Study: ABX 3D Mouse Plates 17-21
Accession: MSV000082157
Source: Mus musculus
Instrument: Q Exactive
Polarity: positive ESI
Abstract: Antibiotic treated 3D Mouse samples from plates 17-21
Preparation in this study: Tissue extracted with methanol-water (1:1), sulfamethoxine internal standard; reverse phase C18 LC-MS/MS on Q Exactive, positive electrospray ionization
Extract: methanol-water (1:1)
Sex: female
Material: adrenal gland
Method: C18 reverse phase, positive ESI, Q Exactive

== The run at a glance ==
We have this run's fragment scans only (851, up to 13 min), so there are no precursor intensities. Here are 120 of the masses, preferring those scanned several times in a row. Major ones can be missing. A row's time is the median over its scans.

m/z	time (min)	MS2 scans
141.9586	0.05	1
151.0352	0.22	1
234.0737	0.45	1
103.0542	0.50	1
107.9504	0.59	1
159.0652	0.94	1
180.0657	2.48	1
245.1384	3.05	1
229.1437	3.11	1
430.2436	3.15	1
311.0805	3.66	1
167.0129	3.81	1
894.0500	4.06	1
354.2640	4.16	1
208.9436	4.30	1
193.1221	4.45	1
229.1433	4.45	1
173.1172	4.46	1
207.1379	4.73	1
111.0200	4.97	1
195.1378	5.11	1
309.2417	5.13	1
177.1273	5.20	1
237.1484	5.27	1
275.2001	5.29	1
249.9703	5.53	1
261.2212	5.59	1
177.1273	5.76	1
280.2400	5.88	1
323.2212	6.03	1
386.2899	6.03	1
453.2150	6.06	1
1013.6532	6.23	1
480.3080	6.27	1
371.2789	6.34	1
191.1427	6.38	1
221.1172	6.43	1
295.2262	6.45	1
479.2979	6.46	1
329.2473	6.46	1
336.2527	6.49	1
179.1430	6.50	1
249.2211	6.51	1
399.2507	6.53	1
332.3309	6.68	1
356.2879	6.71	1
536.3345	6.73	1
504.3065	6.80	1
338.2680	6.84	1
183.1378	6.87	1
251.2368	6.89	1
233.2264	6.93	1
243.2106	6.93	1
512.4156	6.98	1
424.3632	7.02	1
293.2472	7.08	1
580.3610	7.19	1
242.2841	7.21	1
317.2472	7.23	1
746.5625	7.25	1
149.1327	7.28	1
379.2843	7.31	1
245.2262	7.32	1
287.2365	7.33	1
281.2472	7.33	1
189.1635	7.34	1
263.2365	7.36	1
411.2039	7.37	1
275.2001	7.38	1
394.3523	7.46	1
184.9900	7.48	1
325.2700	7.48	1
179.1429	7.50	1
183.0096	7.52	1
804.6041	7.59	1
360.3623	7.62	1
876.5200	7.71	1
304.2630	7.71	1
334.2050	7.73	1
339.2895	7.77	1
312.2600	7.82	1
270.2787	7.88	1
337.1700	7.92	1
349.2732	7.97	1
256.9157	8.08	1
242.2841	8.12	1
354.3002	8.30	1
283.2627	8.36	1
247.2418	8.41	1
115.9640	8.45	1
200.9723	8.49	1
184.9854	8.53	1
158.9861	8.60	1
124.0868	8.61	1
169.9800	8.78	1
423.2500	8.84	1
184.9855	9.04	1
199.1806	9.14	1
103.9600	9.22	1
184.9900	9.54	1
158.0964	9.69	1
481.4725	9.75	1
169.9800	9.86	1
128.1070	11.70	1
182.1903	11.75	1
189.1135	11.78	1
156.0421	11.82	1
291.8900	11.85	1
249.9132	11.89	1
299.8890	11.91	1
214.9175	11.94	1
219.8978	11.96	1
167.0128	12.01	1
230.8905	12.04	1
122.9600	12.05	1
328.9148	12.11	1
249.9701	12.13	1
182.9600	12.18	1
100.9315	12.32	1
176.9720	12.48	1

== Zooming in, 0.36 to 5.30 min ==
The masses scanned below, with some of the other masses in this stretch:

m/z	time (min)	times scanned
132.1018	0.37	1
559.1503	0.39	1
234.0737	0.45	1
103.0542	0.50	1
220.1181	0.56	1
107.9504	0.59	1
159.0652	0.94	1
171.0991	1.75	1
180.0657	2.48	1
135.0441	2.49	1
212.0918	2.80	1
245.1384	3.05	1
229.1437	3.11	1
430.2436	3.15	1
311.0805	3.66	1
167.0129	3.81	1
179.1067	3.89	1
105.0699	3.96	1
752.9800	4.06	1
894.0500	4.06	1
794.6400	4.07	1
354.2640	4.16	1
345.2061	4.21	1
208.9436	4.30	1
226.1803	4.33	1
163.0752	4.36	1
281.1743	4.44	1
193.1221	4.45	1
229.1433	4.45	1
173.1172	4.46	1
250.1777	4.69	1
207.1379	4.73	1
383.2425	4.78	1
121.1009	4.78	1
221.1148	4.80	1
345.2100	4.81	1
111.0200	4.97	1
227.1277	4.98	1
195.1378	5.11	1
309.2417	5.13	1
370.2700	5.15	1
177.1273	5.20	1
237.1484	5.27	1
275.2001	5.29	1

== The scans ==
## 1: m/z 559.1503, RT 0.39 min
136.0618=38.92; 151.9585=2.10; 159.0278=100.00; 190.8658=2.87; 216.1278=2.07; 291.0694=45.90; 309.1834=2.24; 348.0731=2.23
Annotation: Ion formula C20H24N8NaO10+; adduct and structure open. Class: Purine nucleosides.
Assigned peaks: 136.0618: C5H6N5+

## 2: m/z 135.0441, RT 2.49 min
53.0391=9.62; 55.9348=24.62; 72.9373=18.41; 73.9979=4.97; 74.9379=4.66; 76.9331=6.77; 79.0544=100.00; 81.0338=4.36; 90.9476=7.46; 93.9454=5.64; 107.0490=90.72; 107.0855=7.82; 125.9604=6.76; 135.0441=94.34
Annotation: Ion formula C8H7O2+; adduct and structure open.
Assigned peaks: 135.0441: C8H7O2+ (precursor) | 107.0490: C7H7O+ (loss of CO) | 81.0338: C5H5O+ (loss of C3H2O) | 79.0544: C6H7+ (loss of C2O2) | 53.0391: C4H5+ (loss of C4H2O2)
Possible structures for C8H8O3 [M+H-H2O]+ (probability): Mandelic acid, O=C(O)C(O)c1ccccc1: 0.36 | something else: 0.64

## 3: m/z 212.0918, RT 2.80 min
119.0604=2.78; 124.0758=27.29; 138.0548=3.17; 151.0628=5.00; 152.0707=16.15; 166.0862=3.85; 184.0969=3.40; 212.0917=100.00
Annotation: C10H14NO4+; most likely C10H13NO4 as [M+H]+. No structure assigned.
Assigned peaks: 212.0917: C10H14NO4+ (precursor) | 184.0969: C9H14NO3+ (loss of CO) | 166.0862: C9H12NO2+ (loss of CH2O2) | 152.0707: C8H10NO2+ (loss of C2H4O2) | 151.0628: C8H9NO2+• | 138.0548: C7H8NO2+ (loss of C3H6O2) | 124.0758: C7H10NO+ (loss of C3H4O3)

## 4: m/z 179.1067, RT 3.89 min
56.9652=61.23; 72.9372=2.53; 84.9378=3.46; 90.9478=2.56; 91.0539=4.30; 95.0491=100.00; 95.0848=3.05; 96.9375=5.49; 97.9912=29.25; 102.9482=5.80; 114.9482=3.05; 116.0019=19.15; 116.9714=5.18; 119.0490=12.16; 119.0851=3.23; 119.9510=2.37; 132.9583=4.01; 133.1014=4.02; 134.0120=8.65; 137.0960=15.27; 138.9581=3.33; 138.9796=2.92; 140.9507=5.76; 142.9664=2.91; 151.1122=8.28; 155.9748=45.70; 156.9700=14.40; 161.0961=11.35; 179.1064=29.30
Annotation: Ion formula C11H15O2+; adduct and structure open. A better scan would help confirm this.

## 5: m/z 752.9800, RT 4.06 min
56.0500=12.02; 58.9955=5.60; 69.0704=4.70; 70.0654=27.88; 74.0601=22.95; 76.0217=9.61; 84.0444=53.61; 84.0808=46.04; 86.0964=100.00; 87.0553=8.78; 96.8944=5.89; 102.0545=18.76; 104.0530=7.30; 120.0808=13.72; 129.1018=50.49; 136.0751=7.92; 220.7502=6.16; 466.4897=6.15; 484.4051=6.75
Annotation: Fragments with one fitting formula: 129.1018 C6H13N2O+, 120.0808 C8H10N+, 102.0545 C4H8NO2+, 87.0553 C3H7N2O+, 86.0964 C5H12N+, 84.0808 C5H10N+, 84.0444 C4H6NO+, 74.0601 C3H8NO+, 70.0654 C4H8N+, 56.0500 C3H6N+. Often a marker: 86.0964 (leucine or isoleucine immonium), 84.0808 (lysine or pipecolate immonium), 84.0444 (glutamate or glutamine fragment); isomers are possible. No formula scored well. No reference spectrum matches.

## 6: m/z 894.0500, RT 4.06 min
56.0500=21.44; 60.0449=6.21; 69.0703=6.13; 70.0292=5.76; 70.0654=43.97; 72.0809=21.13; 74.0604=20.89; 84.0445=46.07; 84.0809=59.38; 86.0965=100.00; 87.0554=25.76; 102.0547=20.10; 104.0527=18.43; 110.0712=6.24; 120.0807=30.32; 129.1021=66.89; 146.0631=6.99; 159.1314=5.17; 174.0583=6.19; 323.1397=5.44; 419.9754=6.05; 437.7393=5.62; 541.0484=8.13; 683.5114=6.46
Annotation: Fragments with one fitting formula: 129.1021 C6H13N2O+, 120.0807 C8H10N+, 110.0712 C5H8N3+, 102.0547 C4H8NO2+, 87.0554 C3H7N2O+, 86.0965 C5H12N+, 84.0809 C5H10N+, 84.0445 C4H6NO+, 74.0604 C3H8NO+, 72.0809 C4H10N+, 70.0654 C4H8N+, 70.0292 C3H4NO+, 69.0703 C5H9+, 60.0449 C2H6NO+, 56.0500 C3H6N+. Often a marker: 120.0807 (phenylalanine immonium), 86.0965 (leucine or isoleucine immonium), 84.0809 (lysine or pipecolate immonium); isomers are possible. No formula scored well. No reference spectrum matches.

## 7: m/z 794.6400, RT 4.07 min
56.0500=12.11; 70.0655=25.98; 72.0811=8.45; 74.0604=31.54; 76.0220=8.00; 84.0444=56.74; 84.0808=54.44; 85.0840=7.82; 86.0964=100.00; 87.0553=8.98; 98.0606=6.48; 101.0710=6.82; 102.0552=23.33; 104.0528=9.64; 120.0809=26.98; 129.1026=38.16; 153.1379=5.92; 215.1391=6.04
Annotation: Fragments with one fitting formula: 129.1026 C6H13N2O+, 120.0809 C8H10N+, 102.0552 C4H8NO2+, 101.0710 C4H9N2O+, 87.0553 C3H7N2O+, 86.0964 C5H12N+, 84.0808 C5H10N+, 84.0444 C4H6NO+, 74.0604 C3H8NO+, 72.0811 C4H10N+, 70.0655 C4H8N+, 56.0500 C3H6N+. Often a marker: 120.0809 (phenylalanine immonium), 86.0964 (leucine or isoleucine immonium), 84.0808 (lysine or pipecolate immonium); isomers are possible. No formula scored well. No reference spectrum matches.

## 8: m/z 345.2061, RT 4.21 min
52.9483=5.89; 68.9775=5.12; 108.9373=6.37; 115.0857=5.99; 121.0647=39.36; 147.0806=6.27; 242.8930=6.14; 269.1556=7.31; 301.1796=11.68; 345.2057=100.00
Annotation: Ion formula C21H29O4+; adduct and structure open.
Assigned peaks: 345.2057: C21H29O4+ (precursor) | 301.1796: C19H25O3+ (loss of C2H4O) | 147.0806: C10H11O+ | 121.0647: C8H9O+
Possible structures (probability): Hydrocortisone, CC12CCC(=O)C=C1CCC1C2C(O)CC2(C)C1CCC2(O)C(=O)CO as [M+H-H2O]+: 0.29 | 1,7-bis(4-methoxyphenyl)heptane-3,5-diol, COc1ccc(CCC(O)CC(O)CCc2ccc(OC)cc2)cc1 as [M+H]+: 0.04 | CC12C=CC(=O)C=C1CCC1C2CCC2(C)C1CCC2(O)C(=O)CO as [M+H]+: 0.04 | something else: 0.63

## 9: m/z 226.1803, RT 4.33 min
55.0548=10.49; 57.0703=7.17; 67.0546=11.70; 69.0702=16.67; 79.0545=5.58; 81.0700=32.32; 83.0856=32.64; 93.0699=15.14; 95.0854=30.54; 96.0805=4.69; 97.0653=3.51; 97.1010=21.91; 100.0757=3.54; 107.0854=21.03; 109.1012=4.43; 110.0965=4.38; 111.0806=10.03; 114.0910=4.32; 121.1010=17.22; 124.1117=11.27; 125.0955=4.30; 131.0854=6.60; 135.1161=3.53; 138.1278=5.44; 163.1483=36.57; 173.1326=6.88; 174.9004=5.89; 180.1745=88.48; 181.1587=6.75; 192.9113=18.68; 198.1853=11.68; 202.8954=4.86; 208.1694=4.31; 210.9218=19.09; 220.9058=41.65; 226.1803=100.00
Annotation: Ion formula C13H24NO2+; adduct and structure open.
Assigned peaks: 226.1803: C13H24NO2+ (precursor) | 208.1694: C13H22NO+ (loss of H2O) | 198.1853: C12H24NO+ (loss of CO) | 181.1587: C12H21O+ (loss of CH3NO) | 180.1745: C12H22N+ (loss of CH2O2) | 173.1326: C13H17+ (loss of 2 H2O + NH3) | 163.1483: C12H19+ (loss of CH5NO2) | 138.1278: C9H16N+ (loss of C4H8O2) | 131.0854: C10H11+ | 125.0955: C8H13O+ | 124.1117: C8H14N+ | 121.1010: C9H13+ | 114.0910: C6H12NO+ | 111.0806: C7H11O+ | 110.0965: C7H12N+ | 109.1012: C8H13+ | 107.0854: C8H11+ | 100.0757: C5H10NO+ | 97.1010: C7H13+ | 96.0805: C6H10N+ | 95.0854: C7H11+ | 93.0699: C7H9+ | 83.0856: C6H11+ | 81.0700: C6H9+ | 79.0545: C6H7+ | 69.0702: C5H9+ | 67.0546: C5H7+ | 57.0703: C4H9+ | 55.0548: C4H7+

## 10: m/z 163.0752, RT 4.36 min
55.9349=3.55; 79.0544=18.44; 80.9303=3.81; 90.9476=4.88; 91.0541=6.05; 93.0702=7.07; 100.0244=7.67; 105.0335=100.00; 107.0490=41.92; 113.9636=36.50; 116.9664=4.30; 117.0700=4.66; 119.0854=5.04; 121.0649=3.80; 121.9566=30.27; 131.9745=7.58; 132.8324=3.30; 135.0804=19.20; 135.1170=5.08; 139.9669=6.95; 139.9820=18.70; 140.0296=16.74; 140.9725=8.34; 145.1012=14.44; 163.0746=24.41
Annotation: C10H11O2+; most likely C10H10O2 as [M+H]+. No structure assigned.
Assigned peaks: 163.0746: C10H11O2+ (precursor) | 135.0804: C9H11O+ (loss of CO) | 119.0854: C9H11+ (loss of CO2) | 117.0700: C9H9+ (loss of CH2O2) | 107.0490: C7H7O+ (loss of C3H4O) | 105.0335: C7H5O+ (loss of C3H6O) | 93.0702: C7H9+ (loss of C3H2O2) | 91.0541: C7H7+ (loss of C3H4O2) | 79.0544: C6H7+ (loss of C4H4O2)
Possible structures for C10H10O2 [M+H]+ (probability): Allyl benzoate, C=CCOC(=O)c1ccccc1: 0.32 | Benzoylacetone, CC(=O)CC(=O)c1ccccc1: 0.12 | tricyclo[5.2.1.02,6]dec-2(6)-ene-3,5-dione, O=C1CC(=O)C2=C1C1CCC2C1: 0.05 | something else: 0.51

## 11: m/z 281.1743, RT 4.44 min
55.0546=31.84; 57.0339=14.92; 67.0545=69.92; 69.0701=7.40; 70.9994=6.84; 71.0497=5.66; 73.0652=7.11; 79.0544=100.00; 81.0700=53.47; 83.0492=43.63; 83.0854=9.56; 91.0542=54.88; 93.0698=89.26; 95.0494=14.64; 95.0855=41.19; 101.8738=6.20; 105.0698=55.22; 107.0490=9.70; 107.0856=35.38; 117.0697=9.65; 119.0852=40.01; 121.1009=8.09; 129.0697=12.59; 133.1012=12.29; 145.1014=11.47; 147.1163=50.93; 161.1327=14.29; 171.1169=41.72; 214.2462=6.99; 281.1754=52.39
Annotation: Ion formula C16H25O4+; adduct and structure open.
Assigned peaks: 281.1754: C16H25O4+ (precursor) | 171.1169: C13H15+ | 161.1327: C12H17+ | 147.1163: C11H15+ | 145.1014: C11H13+ | 133.1012: C10H13+ | 129.0697: C10H9+ | 121.1009: C9H13+ | 119.0852: C9H11+ | 117.0697: C9H9+ | 107.0856: C8H11+ | 107.0490: C7H7O+ | 105.0698: C8H9+ | 95.0855: C7H11+ | 95.0494: C6H7O+ | 93.0698: C7H9+ | 91.0542: C7H7+ | 83.0854: C6H11+ | 83.0492: C5H7O+ | 81.0700: C6H9+ | 79.0544: C6H7+ | 73.0652: C4H9O+ | 71.0497: C4H7O+ | 69.0701: C5H9+ | 67.0545: C5H7+ | 57.0339: C3H5O+ | 55.0546: C4H7+

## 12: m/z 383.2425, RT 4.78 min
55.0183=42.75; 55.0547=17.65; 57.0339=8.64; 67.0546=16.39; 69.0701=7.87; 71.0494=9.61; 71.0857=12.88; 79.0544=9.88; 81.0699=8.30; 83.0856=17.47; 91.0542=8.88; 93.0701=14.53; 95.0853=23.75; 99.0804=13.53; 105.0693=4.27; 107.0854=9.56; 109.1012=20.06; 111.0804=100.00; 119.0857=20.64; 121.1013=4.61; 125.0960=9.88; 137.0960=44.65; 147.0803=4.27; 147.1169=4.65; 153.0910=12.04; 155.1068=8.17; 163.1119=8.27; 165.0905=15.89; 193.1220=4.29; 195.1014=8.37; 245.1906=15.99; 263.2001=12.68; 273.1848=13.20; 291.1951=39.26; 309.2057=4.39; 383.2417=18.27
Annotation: Ion formula C21H35O6+; adduct and structure open.
Assigned peaks: 383.2417: C21H35O6+ (precursor) | 309.2057: C18H29O4+ (loss of C3H6O2) | 291.1951: C18H27O3+ (loss of C3H8O3) | 273.1848: C18H25O2+ | 263.2001: C17H27O2+ | 245.1906: C17H25O+ | 195.1014: C11H15O3+ | 193.1220: C12H17O2+ | 165.0905: C10H13O2+ | 163.1119: C11H15O+ | 155.1068: C9H15O2+ | 153.0910: C9H13O2+ | 147.1169: C11H15+ | 147.0803: C10H11O+ | 137.0960: C9H13O+ | 125.0960: C8H13O+ | 121.1013: C9H13+ | 119.0857: C9H11+ | 111.0804: C7H11O+ | 109.1012: C8H13+ | 107.0854: C8H11+ | 105.0693: C8H9+ | 99.0804: C6H11O+ | 95.0853: C7H11+ | 93.0701: C7H9+ | 91.0542: C7H7+ | 83.0856: C6H11+ | 81.0699: C6H9+ | 79.0544: C6H7+ | 71.0857: C5H11+ | 71.0494: C4H7O+ | 69.0701: C5H9+ | 67.0546: C5H7+ | 57.0339: C3H5O+ | 55.0547: C4H7+ | 55.0183: C3H3O+

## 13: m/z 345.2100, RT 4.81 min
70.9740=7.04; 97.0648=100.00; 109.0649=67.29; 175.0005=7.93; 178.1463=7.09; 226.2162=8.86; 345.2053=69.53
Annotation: Fragments with one fitting formula: 109.0649 C7H9O+, 97.0648 C6H9O+. No formula scored well. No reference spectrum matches.

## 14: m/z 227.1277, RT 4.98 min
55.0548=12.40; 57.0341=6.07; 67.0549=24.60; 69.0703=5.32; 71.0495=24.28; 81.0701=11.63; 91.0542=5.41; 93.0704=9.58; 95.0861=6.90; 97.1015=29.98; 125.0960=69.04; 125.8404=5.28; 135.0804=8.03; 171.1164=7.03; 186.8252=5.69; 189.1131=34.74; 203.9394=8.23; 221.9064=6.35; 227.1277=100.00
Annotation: Ion formula C12H19O4+; adduct and structure open.
Assigned peaks: 227.1277: C12H19O4+ (precursor) | 135.0804: C9H11O+ (loss of C3H8O3) | 125.0960: C8H13O+ | 97.1015: C7H13+ | 95.0861: C7H11+ | 93.0704: C7H9+ | 91.0542: C7H7+ | 81.0701: C6H9+ | 71.0495: C4H7O+ | 69.0703: C5H9+ | 67.0549: C5H7+ | 57.0341: C3H5O+ | 55.0548: C4H7+

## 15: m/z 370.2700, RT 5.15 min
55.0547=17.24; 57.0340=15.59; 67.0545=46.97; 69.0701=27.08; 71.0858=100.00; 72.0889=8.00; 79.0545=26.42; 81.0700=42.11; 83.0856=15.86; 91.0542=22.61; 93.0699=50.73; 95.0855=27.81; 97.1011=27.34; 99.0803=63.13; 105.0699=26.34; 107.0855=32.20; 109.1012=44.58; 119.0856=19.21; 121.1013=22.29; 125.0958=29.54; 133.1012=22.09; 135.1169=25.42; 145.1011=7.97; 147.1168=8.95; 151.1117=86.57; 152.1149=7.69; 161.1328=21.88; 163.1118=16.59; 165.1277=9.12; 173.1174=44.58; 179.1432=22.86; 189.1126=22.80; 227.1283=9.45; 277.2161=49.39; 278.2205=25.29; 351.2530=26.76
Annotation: C19H36N3O4+ fits the precursor's mass; [M+H]+ of C19H35N3O4. Structure not assigned.
Assigned peaks: 277.2161: C18H29O2+ (loss of CH7N3O2) | 227.1283: C12H19O4+ | 189.1126: C9H17O4+ | 179.1432: C12H19O+ | 173.1174: C9H17O3+ | 165.1277: C11H17O+ | 163.1118: C11H15O+ | 161.1328: C12H17+ | 151.1117: C10H15O+ | 147.1168: C11H15+ | 145.1011: C11H13+ | 135.1169: C10H15+ | 133.1012: C10H13+ | 125.0958: C8H13O+ | 121.1013: C9H13+ | 119.0856: C9H11+ | 109.1012: C8H13+ | 107.0855: C8H11+ | 105.0699: C8H9+ | 99.0803: C6H11O+ | 97.1011: C7H13+ | 95.0855: C7H11+ | 93.0699: C7H9+ | 91.0542: C7H7+ | 83.0856: C6H11+ | 81.0700: C6H9+ | 79.0545: C6H7+ | 71.0858: C5H11+ | 69.0701: C5H9+ | 67.0545: C5H7+ | 57.0340: C3H5O+ | 55.0547: C4H7+

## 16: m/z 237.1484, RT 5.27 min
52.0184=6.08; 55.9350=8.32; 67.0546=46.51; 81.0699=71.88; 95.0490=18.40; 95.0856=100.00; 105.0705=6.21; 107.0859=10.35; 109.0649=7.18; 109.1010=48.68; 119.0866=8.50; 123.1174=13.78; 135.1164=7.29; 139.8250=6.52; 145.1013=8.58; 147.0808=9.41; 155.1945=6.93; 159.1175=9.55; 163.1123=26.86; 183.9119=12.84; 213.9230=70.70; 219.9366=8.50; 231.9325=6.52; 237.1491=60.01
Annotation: Ion formula C14H21O3+; adduct and structure open.
Assigned peaks: 237.1491: C14H21O3+ (precursor) | 163.1123: C11H15O+ (loss of C3H6O2) | 159.1175: C12H15+ (loss of C2H6O3) | 147.0808: C10H11O+ (loss of C4H10O2) | 145.1013: C11H13+ (loss of C3H8O3) | 135.1164: C10H15+ | 123.1174: C9H15+ | 109.1010: C8H13+ | 109.0649: C7H9O+ | 107.0859: C8H11+ | 105.0705: C8H9+ | 95.0856: C7H11+ | 95.0490: C6H7O+ | 81.0699: C6H9+ | 67.0546: C5H7+

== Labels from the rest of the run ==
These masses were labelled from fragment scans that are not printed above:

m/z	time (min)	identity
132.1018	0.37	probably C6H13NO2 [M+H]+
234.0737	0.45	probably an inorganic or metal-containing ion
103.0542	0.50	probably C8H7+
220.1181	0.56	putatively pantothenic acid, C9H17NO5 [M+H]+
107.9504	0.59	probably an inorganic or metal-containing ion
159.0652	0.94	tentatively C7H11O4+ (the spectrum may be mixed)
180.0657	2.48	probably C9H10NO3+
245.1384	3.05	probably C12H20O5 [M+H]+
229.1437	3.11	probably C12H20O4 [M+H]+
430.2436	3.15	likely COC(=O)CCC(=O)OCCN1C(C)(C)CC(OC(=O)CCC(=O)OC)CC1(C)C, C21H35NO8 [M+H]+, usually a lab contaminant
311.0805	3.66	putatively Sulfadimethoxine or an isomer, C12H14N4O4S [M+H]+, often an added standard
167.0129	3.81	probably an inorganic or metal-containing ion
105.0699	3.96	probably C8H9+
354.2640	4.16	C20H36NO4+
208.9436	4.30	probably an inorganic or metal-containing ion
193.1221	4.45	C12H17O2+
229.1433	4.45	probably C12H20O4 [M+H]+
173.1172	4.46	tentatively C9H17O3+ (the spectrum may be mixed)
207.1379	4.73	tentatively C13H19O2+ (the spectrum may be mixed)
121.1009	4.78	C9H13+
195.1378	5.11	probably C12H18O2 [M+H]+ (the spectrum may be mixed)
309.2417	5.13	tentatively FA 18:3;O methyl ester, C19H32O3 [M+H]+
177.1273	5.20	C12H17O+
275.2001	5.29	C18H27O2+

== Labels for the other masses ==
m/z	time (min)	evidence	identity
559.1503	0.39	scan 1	C20H24N8NaO10+
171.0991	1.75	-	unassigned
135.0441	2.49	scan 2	C8H7O2+
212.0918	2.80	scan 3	probably C10H13NO4 [M+H]+
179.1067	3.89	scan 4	probably C11H15O2+
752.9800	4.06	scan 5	unassigned
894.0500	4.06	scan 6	unassigned
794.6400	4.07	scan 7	unassigned
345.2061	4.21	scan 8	C21H29O4+
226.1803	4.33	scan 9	C13H24NO2+
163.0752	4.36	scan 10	probably C10H10O2 [M+H]+
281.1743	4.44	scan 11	C16H25O4+
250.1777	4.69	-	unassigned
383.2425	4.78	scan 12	C21H35O6+
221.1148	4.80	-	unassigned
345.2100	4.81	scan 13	unassigned
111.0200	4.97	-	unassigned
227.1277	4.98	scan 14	C12H19O4+
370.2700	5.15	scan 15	probably C19H35N3O4 [M+H]+
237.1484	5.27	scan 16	C14H21O3+